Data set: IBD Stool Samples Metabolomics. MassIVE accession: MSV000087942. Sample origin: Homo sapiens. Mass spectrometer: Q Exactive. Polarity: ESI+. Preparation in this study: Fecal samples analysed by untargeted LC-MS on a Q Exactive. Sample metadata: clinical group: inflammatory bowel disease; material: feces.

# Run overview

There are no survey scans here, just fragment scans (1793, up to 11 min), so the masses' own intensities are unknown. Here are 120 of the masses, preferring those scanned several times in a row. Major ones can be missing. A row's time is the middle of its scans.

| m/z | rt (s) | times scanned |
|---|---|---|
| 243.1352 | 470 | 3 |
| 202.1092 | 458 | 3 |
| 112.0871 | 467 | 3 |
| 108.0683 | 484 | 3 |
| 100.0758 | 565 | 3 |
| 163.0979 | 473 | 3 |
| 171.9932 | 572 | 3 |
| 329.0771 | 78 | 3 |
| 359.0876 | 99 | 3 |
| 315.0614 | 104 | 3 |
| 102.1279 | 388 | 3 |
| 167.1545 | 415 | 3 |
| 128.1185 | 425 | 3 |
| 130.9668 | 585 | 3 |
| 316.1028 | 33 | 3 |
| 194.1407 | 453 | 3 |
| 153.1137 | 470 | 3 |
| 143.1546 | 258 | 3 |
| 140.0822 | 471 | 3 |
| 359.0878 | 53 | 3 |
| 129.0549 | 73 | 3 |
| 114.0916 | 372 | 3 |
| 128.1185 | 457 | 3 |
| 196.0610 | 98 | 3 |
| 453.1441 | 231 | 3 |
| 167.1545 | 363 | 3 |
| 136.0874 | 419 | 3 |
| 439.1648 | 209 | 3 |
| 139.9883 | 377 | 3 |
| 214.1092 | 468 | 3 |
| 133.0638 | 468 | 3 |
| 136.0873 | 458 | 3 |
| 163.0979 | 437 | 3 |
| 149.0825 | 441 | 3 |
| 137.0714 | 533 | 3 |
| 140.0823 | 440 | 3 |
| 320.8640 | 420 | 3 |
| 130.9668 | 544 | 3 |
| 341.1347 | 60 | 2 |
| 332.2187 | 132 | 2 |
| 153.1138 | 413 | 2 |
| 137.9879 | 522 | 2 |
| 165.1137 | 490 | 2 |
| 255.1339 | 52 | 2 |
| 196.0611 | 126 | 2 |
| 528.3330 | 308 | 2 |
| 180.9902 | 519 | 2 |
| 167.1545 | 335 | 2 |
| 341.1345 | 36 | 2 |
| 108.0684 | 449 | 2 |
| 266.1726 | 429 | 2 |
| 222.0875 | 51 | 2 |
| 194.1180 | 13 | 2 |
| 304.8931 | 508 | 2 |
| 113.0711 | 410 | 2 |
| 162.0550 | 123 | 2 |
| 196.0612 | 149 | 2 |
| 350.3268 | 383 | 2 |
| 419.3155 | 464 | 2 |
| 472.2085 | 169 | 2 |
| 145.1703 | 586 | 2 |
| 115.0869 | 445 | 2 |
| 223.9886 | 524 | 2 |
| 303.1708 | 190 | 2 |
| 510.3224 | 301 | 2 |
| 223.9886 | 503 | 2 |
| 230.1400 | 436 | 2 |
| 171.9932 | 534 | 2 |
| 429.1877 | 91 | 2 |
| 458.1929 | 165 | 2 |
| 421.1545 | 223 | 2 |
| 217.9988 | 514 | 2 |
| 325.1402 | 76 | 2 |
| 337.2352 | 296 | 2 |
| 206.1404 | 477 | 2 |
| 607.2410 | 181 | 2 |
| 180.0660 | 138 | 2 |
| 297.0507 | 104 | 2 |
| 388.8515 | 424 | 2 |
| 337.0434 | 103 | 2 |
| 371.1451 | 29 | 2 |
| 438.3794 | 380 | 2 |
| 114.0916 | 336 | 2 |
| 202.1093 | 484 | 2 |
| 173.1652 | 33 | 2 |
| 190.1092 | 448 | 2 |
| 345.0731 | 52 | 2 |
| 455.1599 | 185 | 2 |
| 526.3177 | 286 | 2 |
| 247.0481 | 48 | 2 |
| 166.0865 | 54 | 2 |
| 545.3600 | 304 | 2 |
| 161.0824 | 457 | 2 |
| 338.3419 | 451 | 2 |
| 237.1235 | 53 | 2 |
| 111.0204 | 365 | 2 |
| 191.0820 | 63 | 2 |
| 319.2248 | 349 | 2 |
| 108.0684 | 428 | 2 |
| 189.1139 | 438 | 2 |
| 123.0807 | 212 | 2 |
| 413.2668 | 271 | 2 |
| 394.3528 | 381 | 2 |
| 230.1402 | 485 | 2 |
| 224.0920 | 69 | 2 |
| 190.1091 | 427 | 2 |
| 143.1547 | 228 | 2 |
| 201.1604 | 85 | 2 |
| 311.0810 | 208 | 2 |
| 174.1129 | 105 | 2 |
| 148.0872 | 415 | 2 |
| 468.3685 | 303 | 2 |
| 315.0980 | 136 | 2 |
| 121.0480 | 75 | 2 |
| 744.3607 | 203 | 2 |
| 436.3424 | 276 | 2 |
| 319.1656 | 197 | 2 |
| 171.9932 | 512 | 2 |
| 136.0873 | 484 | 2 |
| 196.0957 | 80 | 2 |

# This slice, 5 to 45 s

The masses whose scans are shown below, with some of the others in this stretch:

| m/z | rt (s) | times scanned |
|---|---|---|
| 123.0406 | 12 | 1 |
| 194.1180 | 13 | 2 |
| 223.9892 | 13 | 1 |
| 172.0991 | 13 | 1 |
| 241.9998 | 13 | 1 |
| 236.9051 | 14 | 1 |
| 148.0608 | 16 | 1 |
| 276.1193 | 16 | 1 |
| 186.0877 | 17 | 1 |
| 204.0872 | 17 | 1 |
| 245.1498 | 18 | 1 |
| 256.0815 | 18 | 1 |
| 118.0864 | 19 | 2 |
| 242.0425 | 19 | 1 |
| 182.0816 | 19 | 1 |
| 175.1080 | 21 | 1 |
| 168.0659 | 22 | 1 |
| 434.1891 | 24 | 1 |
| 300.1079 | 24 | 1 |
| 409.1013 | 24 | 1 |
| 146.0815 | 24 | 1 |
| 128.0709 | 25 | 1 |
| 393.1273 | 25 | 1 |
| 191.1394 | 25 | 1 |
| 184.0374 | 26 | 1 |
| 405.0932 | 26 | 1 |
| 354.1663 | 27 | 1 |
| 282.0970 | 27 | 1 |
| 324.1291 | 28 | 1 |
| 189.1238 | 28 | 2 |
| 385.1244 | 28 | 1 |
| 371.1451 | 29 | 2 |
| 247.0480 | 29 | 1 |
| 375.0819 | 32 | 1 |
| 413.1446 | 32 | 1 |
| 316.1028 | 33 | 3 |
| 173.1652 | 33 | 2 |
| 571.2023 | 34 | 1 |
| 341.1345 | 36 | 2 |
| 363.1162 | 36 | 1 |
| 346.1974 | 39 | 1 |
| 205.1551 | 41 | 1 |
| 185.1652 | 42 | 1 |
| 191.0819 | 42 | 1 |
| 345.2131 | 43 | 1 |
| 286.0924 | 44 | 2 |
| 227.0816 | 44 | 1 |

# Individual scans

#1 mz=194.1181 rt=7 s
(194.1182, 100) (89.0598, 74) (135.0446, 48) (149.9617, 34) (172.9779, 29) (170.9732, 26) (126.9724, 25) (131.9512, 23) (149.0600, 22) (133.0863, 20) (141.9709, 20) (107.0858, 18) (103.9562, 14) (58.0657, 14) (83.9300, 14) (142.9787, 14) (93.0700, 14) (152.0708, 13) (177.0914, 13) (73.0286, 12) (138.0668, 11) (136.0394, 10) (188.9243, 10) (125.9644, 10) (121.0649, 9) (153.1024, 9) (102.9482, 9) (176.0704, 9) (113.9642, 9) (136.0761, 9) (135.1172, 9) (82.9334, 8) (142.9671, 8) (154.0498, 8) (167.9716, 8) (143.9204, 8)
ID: Ion formula C11H16NO2+; adduct and structure open. A better scan would help confirm this.

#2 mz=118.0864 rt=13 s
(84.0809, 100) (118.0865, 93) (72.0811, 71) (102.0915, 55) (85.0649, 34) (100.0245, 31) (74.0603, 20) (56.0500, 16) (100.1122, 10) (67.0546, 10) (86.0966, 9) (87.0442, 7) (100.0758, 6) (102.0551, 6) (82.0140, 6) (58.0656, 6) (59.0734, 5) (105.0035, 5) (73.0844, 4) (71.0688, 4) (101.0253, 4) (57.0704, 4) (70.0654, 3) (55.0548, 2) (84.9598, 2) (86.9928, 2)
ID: Ion formula C5H12NO2+; adduct and structure open.

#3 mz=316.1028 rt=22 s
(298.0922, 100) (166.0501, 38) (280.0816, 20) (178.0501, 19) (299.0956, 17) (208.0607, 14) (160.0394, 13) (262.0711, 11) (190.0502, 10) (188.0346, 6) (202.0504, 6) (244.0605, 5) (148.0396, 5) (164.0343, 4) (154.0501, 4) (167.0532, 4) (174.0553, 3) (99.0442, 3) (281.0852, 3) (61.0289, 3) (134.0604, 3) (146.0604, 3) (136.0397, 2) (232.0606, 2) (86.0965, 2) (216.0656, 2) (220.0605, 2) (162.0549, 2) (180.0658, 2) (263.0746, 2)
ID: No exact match. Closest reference: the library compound, O=C(O)c1ccc(O)c(NCC(O)C(O)C(O)CO)c1 ([M+H]+ 288.1078), shifted by +27.9949 (+CO). Ion C13H18NO8+, neutral C13H17NO8. The scaffold is a hypothesis.
Peak assignments: 99.0442 = C5H7O2+; 136.0397 = C7H6NO2+ (loss of C6H12O6); 148.0396 = C8H6NO2+ (loss of C5H12O6); 154.0501 = C7H8NO3+ (loss of C6H10O5); 162.0549 = C9H8NO2+ (loss of C4H10O6); 164.0343 = C8H6NO3+ (loss of C5H12O5); 166.0501 = C8H8NO3+ (loss of C5H10O5); 174.0553 = C10H8NO2+; 178.0501 = C9H8NO3+ (loss of C4H10O5); 180.0658 = C9H10NO3+ (loss of C4H8O5); 190.0502 = C10H8NO3+; 202.0504 = C11H8NO3+; 208.0607 = C10H10NO4+ (loss of C3H8O4); 216.0656 = C12H10NO3+; 220.0605 = C11H10NO4+; 232.0606 = C12H10NO4+; 244.0605 = C13H10NO4+; 262.0711 = C13H12NO5+ (loss of 3 H2O); 280.0816 = C13H14NO6+ (loss of 2 H2O); 298.0922 = C13H16NO7+ (loss of H2O)

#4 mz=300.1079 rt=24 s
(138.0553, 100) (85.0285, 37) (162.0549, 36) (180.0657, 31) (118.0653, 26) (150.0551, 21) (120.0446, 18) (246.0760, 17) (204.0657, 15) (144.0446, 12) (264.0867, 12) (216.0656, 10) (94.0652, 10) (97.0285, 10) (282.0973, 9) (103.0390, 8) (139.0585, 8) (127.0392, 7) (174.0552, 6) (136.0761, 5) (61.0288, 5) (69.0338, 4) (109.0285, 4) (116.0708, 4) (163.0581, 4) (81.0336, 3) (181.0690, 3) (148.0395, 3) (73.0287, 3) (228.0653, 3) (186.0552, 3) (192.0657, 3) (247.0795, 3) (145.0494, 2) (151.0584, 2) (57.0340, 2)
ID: Level 3: C13H17NO7 | [M+H]+ | N-(4-carboxyphenyl)hexopyranosylamine or isomer | O=C(O)c1ccc(NC2OC(CO)C(O)C(O)C2O)cc1. Belongs to Benzenoids > Benzene and substituted derivatives.
Peak assignments: 69.0338 = C4H5O+; 85.0285 = C4H5O2+; 118.0653 = C8H8N+ (loss of C5H10O7); 120.0446 = C7H6NO+ (loss of C6H12O6); 138.0553 = C7H8NO2+ (loss of C6H10O5); 144.0446 = C9H6NO+; 150.0551 = C8H8NO2+ (loss of C5H10O5); 162.0549 = C9H8NO2+ (loss of C4H10O5); 180.0657 = C9H10NO3+ (loss of C4H8O4); 204.0657 = C11H10NO3+; 246.0760 = C13H12NO4+ (loss of 3 H2O)

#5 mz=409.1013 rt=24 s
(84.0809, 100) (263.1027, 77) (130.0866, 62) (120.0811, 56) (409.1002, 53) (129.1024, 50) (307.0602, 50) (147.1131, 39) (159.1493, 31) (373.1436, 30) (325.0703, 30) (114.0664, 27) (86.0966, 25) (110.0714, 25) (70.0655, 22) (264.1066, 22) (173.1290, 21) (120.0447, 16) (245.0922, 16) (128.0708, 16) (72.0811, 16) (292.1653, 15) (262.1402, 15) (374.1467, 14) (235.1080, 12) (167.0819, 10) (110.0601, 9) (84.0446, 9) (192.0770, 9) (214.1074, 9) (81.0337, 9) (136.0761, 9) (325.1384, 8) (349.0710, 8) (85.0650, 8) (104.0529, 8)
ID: C16H22KN2O8+; most likely C16H22N2O8 as [M+K]+. No structure assigned. This ion alone may not settle the call.
Peak assignments: 70.0655 = C4H8N+; 72.0811 = C4H10N+; 81.0337 = C5H5O+; 84.0446 = C4H6NO+; 84.0809 = C5H10N+; 85.0650 = C5H9O+; 86.0966 = C5H12N+; 110.0601 = C6H8NO+; 120.0447 = C7H6NO+; 120.0811 = C8H10N+; 128.0708 = C6H10NO2+; 129.1024 = C6H13N2O+; 130.0866 = C6H12NO2+; 136.0761 = C8H10NO+; 147.1131 = C6H15N2O2+; 159.1493 = C8H19N2O+; 167.0819 = C8H11N2O2+; 173.1290 = C8H17N2O2+; 214.1074 = C10H16NO4+ (loss of C6H6KNO4); 235.1080 = C12H15N2O3+ (loss of C4H7KO5); 245.0922 = C13H13N2O3+; 263.1027 = C13H15N2O4+ (loss of C3H7KO4); 325.0703 = C13H18KO7+ (loss of C3H4N2O); 409.1002 = C16H22KN2O8+ (precursor)

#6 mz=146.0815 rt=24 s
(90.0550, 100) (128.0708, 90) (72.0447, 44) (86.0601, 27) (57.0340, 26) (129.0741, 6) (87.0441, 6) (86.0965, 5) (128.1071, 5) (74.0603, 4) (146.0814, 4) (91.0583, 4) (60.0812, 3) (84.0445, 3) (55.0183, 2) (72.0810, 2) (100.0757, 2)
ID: Level 3: related to the [M+H]+ ion of a known compound, CCCCC(=O)NCCC(=O)O, with -C2H4 (-28.0313 Da). So [M+H]+ of C6H11NO3. The scaffold is a hypothesis.
Peak assignments: 55.0183 = C3H3O+ (loss of C3H9NO2); 57.0340 = C3H5O+ (loss of C3H7NO2); 72.0447 = C3H6NO+ (loss of C3H6O2); 74.0603 = C3H8NO+ (loss of C3H4O2); 86.0601 = C4H8NO+ (loss of C2H4O2); 90.0550 = C3H8NO2+ (loss of C3H4O); 100.0757 = C5H10NO+ (loss of CH2O2); 128.0708 = C6H10NO2+ (loss of H2O); 146.0814 = C6H12NO3+ (precursor)

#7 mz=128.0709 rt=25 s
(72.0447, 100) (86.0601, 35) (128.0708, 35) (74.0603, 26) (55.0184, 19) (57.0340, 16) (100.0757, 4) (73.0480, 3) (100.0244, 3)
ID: Appears at about the same time as scan 6, and the two masses fit one molecule, C6H11NO3, as [M+H]+ there and [M+H-H2O]+ here. That would make the ion C6H10NO2+.
Peak assignments: 55.0184 = C3H3O+ (loss of C3H7NO); 57.0340 = C3H5O+ (loss of C3H5NO); 72.0447 = C3H6NO+ (loss of C3H4O); 74.0603 = C3H8NO+ (loss of C3H2O); 86.0601 = C4H8NO+ (loss of C2H2O); 128.0708 = C6H10NO2+ (precursor)

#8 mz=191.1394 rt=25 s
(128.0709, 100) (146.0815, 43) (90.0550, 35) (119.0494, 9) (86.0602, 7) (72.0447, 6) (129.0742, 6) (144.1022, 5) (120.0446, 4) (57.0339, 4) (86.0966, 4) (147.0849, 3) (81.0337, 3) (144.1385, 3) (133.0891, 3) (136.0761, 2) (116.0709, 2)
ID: C8H19N2O3+; most likely C8H15NO3 as [M+NH4]+. No structure assigned.
Peak assignments: 72.0447 = C3H6NO+ (loss of C5H13NO2); 86.0602 = C4H8NO+ (loss of C4H11NO2); 90.0550 = C3H8NO2+ (loss of C5H11NO); 128.0709 = C6H10NO2+; 144.1022 = C7H14NO2+ (loss of CH5NO); 146.0815 = C6H12NO3+ (loss of C2H7N)

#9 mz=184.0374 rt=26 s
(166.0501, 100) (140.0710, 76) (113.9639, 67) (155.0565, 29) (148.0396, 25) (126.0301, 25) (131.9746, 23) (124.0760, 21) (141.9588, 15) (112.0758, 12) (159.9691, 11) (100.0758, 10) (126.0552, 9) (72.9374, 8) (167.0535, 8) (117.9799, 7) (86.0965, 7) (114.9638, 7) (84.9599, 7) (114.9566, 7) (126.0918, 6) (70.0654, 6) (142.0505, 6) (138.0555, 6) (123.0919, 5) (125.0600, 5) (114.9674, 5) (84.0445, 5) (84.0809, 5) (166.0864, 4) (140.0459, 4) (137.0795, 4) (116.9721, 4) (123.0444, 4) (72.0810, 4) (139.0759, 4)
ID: Elutes with scan 6, and the two masses fit one molecule, C6H11NO3, as [M+H]+ there and [M+K]+ here. Going by this scan only: Best ion formula, uncertain: C9H7NNaO2+. This ion alone may not settle the call. Some main peaks are unassigned, so the spectrum may be mixed.

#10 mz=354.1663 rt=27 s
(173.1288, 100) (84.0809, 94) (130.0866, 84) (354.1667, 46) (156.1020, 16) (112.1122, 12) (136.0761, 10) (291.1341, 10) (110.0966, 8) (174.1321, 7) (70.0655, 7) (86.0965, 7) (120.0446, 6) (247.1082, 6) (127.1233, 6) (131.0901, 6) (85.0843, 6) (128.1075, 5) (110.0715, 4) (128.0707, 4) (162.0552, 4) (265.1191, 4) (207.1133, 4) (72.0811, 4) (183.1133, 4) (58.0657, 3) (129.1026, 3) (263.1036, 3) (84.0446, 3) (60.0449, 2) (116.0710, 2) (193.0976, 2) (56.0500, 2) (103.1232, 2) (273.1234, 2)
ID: Best ion formula, uncertain: C16H24N3O6+.
Peak assignments: 70.0655 = C4H8N+; 84.0809 = C5H10N+; 86.0965 = C5H12N+; 110.0715 = C5H8N3+; 110.0966 = C7H12N+; 112.1122 = C7H14N+; 120.0446 = C7H6NO+; 127.1233 = C7H15N2+; 128.0707 = C6H10NO2+; 128.1075 = C7H14NO+; 130.0866 = C6H12NO2+; 136.0761 = C8H10NO+; 156.1020 = C8H14NO2+ (loss of C8H10N2O4); 162.0552 = C9H8NO2+ (loss of C7H16N2O4); 173.1288 = C8H17N2O2+ (loss of C8H7NO4); 247.1082 = C13H15N2O3+ (loss of C3H9NO3); 265.1191 = C13H17N2O4+ (loss of C3H7NO2); 291.1341 = C15H19N2O4+ (loss of CH5NO2); 354.1667 = C16H24N3O6+ (precursor)

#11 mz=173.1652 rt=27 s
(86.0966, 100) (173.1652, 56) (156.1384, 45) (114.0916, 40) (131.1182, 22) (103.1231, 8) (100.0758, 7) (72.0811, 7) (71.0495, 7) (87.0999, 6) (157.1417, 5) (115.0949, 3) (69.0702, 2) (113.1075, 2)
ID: C9H21N2O+; most likely C9H20N2O as [M+H]+. No structure assigned. Class: Carboximidic acids and derivatives.
Peak assignments: 71.0495 = C4H7O+ (loss of C5H14N2); 72.0811 = C4H10N+ (loss of C5H11NO); 86.0966 = C5H12N+ (loss of C4H9NO); 100.0758 = C5H10NO+ (loss of C4H11N); 103.1231 = C5H15N2+ (loss of C4H6O); 114.0916 = C6H12NO+ (loss of C3H9N); 131.1182 = C6H15N2O+ (loss of C3H6); 156.1384 = C9H18NO+ (loss of NH3); 173.1652 = C9H21N2O+ (precursor)
Candidates for C9H20N2O [M+H]+, with the chance of each: N-(5-aminopentyl)butanamide, CCCC(=O)NCCCCCN (in silico) (10%); N-(5-aminopentyl)-2-methylpropanamide, CC(C)C(=O)NCCCCCN (9%); not listed (81%)

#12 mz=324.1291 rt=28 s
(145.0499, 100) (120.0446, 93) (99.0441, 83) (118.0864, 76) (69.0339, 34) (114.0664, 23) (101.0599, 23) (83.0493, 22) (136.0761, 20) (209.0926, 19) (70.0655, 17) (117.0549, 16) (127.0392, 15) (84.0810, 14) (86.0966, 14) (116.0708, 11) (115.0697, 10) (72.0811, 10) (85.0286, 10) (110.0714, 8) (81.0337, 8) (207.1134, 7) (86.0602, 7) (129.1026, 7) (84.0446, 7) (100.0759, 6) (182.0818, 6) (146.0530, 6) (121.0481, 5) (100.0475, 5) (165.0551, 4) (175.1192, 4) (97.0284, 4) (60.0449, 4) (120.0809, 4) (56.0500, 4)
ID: Ion formula C12H22NO9+; adduct and structure open.
Peak assignments: 69.0339 = C4H5O+; 81.0337 = C5H5O+; 83.0493 = C5H7O+; 85.0286 = C4H5O2+; 99.0441 = C5H7O2+; 101.0599 = C5H9O2+; 117.0549 = C5H9O3+; 127.0392 = C6H7O3+ (loss of C6H15NO6); 145.0499 = C6H9O4+ (loss of C6H13NO5); 165.0551 = C9H9O3+; 182.0818 = C9H12NO3+

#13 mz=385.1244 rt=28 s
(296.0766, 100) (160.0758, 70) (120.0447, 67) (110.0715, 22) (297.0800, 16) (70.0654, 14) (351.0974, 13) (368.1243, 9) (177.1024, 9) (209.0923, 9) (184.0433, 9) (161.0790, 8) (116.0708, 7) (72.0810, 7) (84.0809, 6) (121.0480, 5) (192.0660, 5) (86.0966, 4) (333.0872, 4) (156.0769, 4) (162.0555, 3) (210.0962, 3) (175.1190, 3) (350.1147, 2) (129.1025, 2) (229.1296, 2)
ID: Low-mass fragments fit 116.0708 C5H10NO2+, 110.0715 C5H8N3+, 84.0809 C5H10N+, 72.0810 C4H10N+, 70.0654 C4H8N+. No formula scored well. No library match.

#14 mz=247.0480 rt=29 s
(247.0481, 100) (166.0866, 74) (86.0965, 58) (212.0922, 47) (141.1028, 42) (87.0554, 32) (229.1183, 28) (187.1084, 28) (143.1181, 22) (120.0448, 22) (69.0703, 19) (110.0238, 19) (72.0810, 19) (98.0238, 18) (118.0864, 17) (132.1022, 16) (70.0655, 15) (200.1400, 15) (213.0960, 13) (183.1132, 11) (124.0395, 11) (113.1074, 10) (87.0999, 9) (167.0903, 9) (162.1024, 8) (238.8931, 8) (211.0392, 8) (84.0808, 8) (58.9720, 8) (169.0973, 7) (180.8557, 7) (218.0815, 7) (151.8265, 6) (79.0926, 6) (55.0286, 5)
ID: Low-mass fragments fit 124.0395 C6H6NO2+, 110.0238 C5H4NO2+, 98.0238 C4H4NO2+, 87.0554 C3H7N2O+, 84.0808 C5H10N+, 72.0810 C4H10N+, 70.0655 C4H8N+, 69.0703 C5H9+, 55.0286 C2H3N2+. No formula scored well. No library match.

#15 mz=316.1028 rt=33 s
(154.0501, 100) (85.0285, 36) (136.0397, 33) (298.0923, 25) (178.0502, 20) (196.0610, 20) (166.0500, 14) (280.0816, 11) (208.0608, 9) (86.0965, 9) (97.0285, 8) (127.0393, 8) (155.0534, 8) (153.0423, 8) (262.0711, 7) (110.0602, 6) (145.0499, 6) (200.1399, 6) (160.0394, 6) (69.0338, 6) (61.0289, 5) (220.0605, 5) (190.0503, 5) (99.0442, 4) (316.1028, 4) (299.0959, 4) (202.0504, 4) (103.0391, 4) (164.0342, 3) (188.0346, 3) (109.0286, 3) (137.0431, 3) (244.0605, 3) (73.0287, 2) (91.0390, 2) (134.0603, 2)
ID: C13H18NO8+; most likely C13H17NO8 as [M+H]+. No structure assigned.
Peak assignments: 61.0289 = C2H5O2+; 69.0338 = C4H5O+; 85.0285 = C4H5O2+; 86.0965 = C5H12N+; 97.0285 = C5H5O2+; 99.0442 = C5H7O2+; 110.0602 = C6H8NO+; 127.0393 = C6H7O3+ (loss of C7H11NO5); 136.0397 = C7H6NO2+ (loss of C6H12O6); 145.0499 = C6H9O4+ (loss of C7H9NO4); 154.0501 = C7H8NO3+ (loss of C6H10O5); 160.0394 = C9H6NO2+; 166.0500 = C8H8NO3+ (loss of C5H10O5); 178.0502 = C9H8NO3+ (loss of C4H10O5); 190.0503 = C10H8NO3+; 196.0610 = C9H10NO4+ (loss of C4H8O4); 208.0608 = C10H10NO4+ (loss of C3H8O4); 220.0605 = C11H10NO4+; 262.0711 = C13H12NO5+ (loss of 3 H2O); 280.0816 = C13H14NO6+ (loss of 2 H2O); 298.0923 = C13H16NO7+ (loss of H2O); 316.1028 = C13H18NO8+ (precursor)
Candidates for C13H17NO8 [M+H]+, with the chance of each: O=C(O)c1cc(NC2OC(CO)C(O)C(O)C2O)ccc1O (11%); O=C(O)c1ccc(O)c(NC2OC(CO)C(O)C(O)C2O)c1 (in silico) (6%); O=C(O)c1ccc(NC2OC(CO)C(O)C(O)C2O)cc1O (3%); O=C(O)c1cccc(NOC2OC(CO)C(O)C(O)C2O)c1 (3%); not listed (77%)

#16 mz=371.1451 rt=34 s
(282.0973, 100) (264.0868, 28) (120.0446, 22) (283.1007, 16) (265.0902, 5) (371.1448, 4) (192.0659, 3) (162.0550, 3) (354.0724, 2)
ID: Comes out with scan 5, and together they fit one molecule, C16H22N2O8, as [M+K]+ there and [M+H]+ here. That would make the ion C16H23N2O8+.
Peak assignments: 120.0446 = C7H6NO+; 264.0868 = C13H14NO5+ (loss of C3H9NO3); 282.0973 = C13H16NO6+ (loss of C3H7NO2); 371.1448 = C16H23N2O8+ (precursor)
Candidates for C16H22N2O8 [M+H]+, with the chance of each: CC(NC(=O)c1ccc(NC2OC(CO)C(O)C(O)C2O)cc1)C(=O)O (in silico) (21%); not listed (79%)

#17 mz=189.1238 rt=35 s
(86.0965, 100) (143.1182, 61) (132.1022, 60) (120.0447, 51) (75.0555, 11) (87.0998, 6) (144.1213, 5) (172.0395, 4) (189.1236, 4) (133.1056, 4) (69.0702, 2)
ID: C8H17N2O3+; most likely C8H16N2O3 as [M+H]+. No structure assigned. Class: Carboxylic acids and derivatives.
Peak assignments: 75.0555 = C2H7N2O+ (loss of C6H10O2); 86.0965 = C5H12N+ (loss of C3H5NO3); 132.1022 = C6H14NO2+ (loss of C2H3NO); 143.1182 = C7H15N2O+ (loss of CH2O2); 189.1236 = C8H17N2O3+ (precursor)
Candidates for C8H16N2O3 [M+H]+, with the chance of each: Gly-Ile, CCC(C)C(NC(=O)CN)C(=O)O (15%); Gly-Leu, CC(C)CC(NC(=O)CN)C(=O)O (12%); not listed (73%)

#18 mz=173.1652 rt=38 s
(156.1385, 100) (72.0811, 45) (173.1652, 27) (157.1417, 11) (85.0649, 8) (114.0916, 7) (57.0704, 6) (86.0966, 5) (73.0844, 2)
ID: C9H21N2O+; most likely C9H20N2O as [M+H]+. No structure assigned. Class: Carboximidic acids and derivatives.
Peak assignments: 57.0704 = C4H9+ (loss of C5H12N2O); 72.0811 = C4H10N+ (loss of C5H11NO); 85.0649 = C5H9O+ (loss of C4H12N2); 86.0966 = C5H12N+ (loss of C4H9NO); 114.0916 = C6H12NO+ (loss of C3H9N); 156.1385 = C9H18NO+ (loss of NH3); 173.1652 = C9H21N2O+ (precursor)

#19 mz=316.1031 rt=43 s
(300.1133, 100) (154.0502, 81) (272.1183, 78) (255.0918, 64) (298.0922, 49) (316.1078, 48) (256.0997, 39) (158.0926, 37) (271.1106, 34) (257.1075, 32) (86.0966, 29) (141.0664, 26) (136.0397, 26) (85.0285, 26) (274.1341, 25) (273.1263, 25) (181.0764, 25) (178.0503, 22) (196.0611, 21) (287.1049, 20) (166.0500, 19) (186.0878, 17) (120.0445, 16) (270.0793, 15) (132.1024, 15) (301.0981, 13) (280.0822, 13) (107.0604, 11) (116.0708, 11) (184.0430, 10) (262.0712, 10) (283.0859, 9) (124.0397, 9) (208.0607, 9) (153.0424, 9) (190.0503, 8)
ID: Best ion formula, uncertain: C13H18NO8+. A better scan would help confirm this. Some main peaks are unassigned, so the spectrum may be mixed.

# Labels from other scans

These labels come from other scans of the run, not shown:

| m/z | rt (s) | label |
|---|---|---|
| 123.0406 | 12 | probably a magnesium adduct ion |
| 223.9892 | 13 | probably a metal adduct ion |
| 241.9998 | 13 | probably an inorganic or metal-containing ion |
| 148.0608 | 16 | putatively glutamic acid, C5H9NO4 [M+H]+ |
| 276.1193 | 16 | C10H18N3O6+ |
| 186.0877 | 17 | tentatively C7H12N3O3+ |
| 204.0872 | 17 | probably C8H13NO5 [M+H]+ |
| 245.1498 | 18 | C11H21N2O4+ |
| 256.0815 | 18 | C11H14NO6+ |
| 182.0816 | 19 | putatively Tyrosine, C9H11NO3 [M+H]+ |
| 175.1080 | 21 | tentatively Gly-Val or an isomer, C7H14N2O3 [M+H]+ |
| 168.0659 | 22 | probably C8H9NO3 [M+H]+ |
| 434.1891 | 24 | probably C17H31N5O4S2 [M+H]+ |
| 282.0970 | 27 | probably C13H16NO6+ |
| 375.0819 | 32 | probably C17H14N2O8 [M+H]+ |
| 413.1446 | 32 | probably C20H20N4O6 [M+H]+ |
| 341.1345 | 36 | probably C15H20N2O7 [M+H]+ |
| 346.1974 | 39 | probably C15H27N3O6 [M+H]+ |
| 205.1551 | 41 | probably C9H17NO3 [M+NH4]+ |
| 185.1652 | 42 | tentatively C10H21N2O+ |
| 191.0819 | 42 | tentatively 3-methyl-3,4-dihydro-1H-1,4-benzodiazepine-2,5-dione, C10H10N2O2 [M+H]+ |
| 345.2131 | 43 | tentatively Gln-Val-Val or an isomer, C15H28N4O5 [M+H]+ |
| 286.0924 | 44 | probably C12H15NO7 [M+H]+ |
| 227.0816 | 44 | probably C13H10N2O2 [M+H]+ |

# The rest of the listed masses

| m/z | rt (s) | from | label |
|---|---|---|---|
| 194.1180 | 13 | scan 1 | probably C11H16NO2+ |
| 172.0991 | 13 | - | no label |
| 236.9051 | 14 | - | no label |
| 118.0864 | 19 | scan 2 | probably C5H12NO2+ |
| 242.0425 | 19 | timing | probably [M+K]+ of the molecule that gives 204.0872 (C8H13NO5) |
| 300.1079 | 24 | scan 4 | tentatively N-(4-carboxyphenyl)hexopyranosylamine or an isomer, C13H17NO7 [M+H]+ |
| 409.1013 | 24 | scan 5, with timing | probably [M+K]+ of the molecule that gives 371.1451 (C16H22N2O8) |
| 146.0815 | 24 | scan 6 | probably C6H11NO3 [M+H]+ |
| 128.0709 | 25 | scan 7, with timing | probably [M+H-H2O]+ of the molecule that gives 146.0815 (C6H11NO3) |
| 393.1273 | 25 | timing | probably [M+Na]+ of the molecule that gives 371.1451 (C16H22N2O8) |
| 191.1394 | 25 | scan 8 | probably C8H15NO3 [M+NH4]+ |
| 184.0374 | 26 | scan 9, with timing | tentatively C9H7NNaO2+ (the spectrum may be mixed), though it may just be [M+K]+ of the molecule that gives 146.0815 (C6H11NO3) |
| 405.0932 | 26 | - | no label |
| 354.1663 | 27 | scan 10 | tentatively C16H24N3O6+ |
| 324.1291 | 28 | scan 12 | C12H22NO9+ |
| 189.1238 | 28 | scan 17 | probably C8H16N2O3 [M+H]+ |
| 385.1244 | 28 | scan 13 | no label |
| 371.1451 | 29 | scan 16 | probably C16H22N2O8 [M+H]+ |
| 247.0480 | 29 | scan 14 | no label |
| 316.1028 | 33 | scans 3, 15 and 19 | probably C13H17NO8 [M+H]+ |
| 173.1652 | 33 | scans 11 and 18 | probably C9H20N2O [M+H]+ |
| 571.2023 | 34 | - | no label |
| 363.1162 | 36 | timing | probably [M+Na]+ of the molecule that gives 341.1345 (C15H20N2O7) |

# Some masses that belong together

- At 17 s, 2 masses probably come from one molecule, C8H13NO5: 204.0872 [M+H]+ and 242.0425 [M+K]+.
- At 24 s, 2 masses probably come from one molecule, C6H11NO3: 146.0815 [M+H]+ and 128.0709 [M+H-H2O]+.
- At 29 s, 3 masses probably come from one molecule, C16H22N2O8: 371.1451 [M+H]+, 393.1273 [M+Na]+ and 409.1013 [M+K]+.
- At 36 s, 2 masses probably come from one molecule, C15H20N2O7: 341.1345 [M+H]+ and 363.1162 [M+Na]+.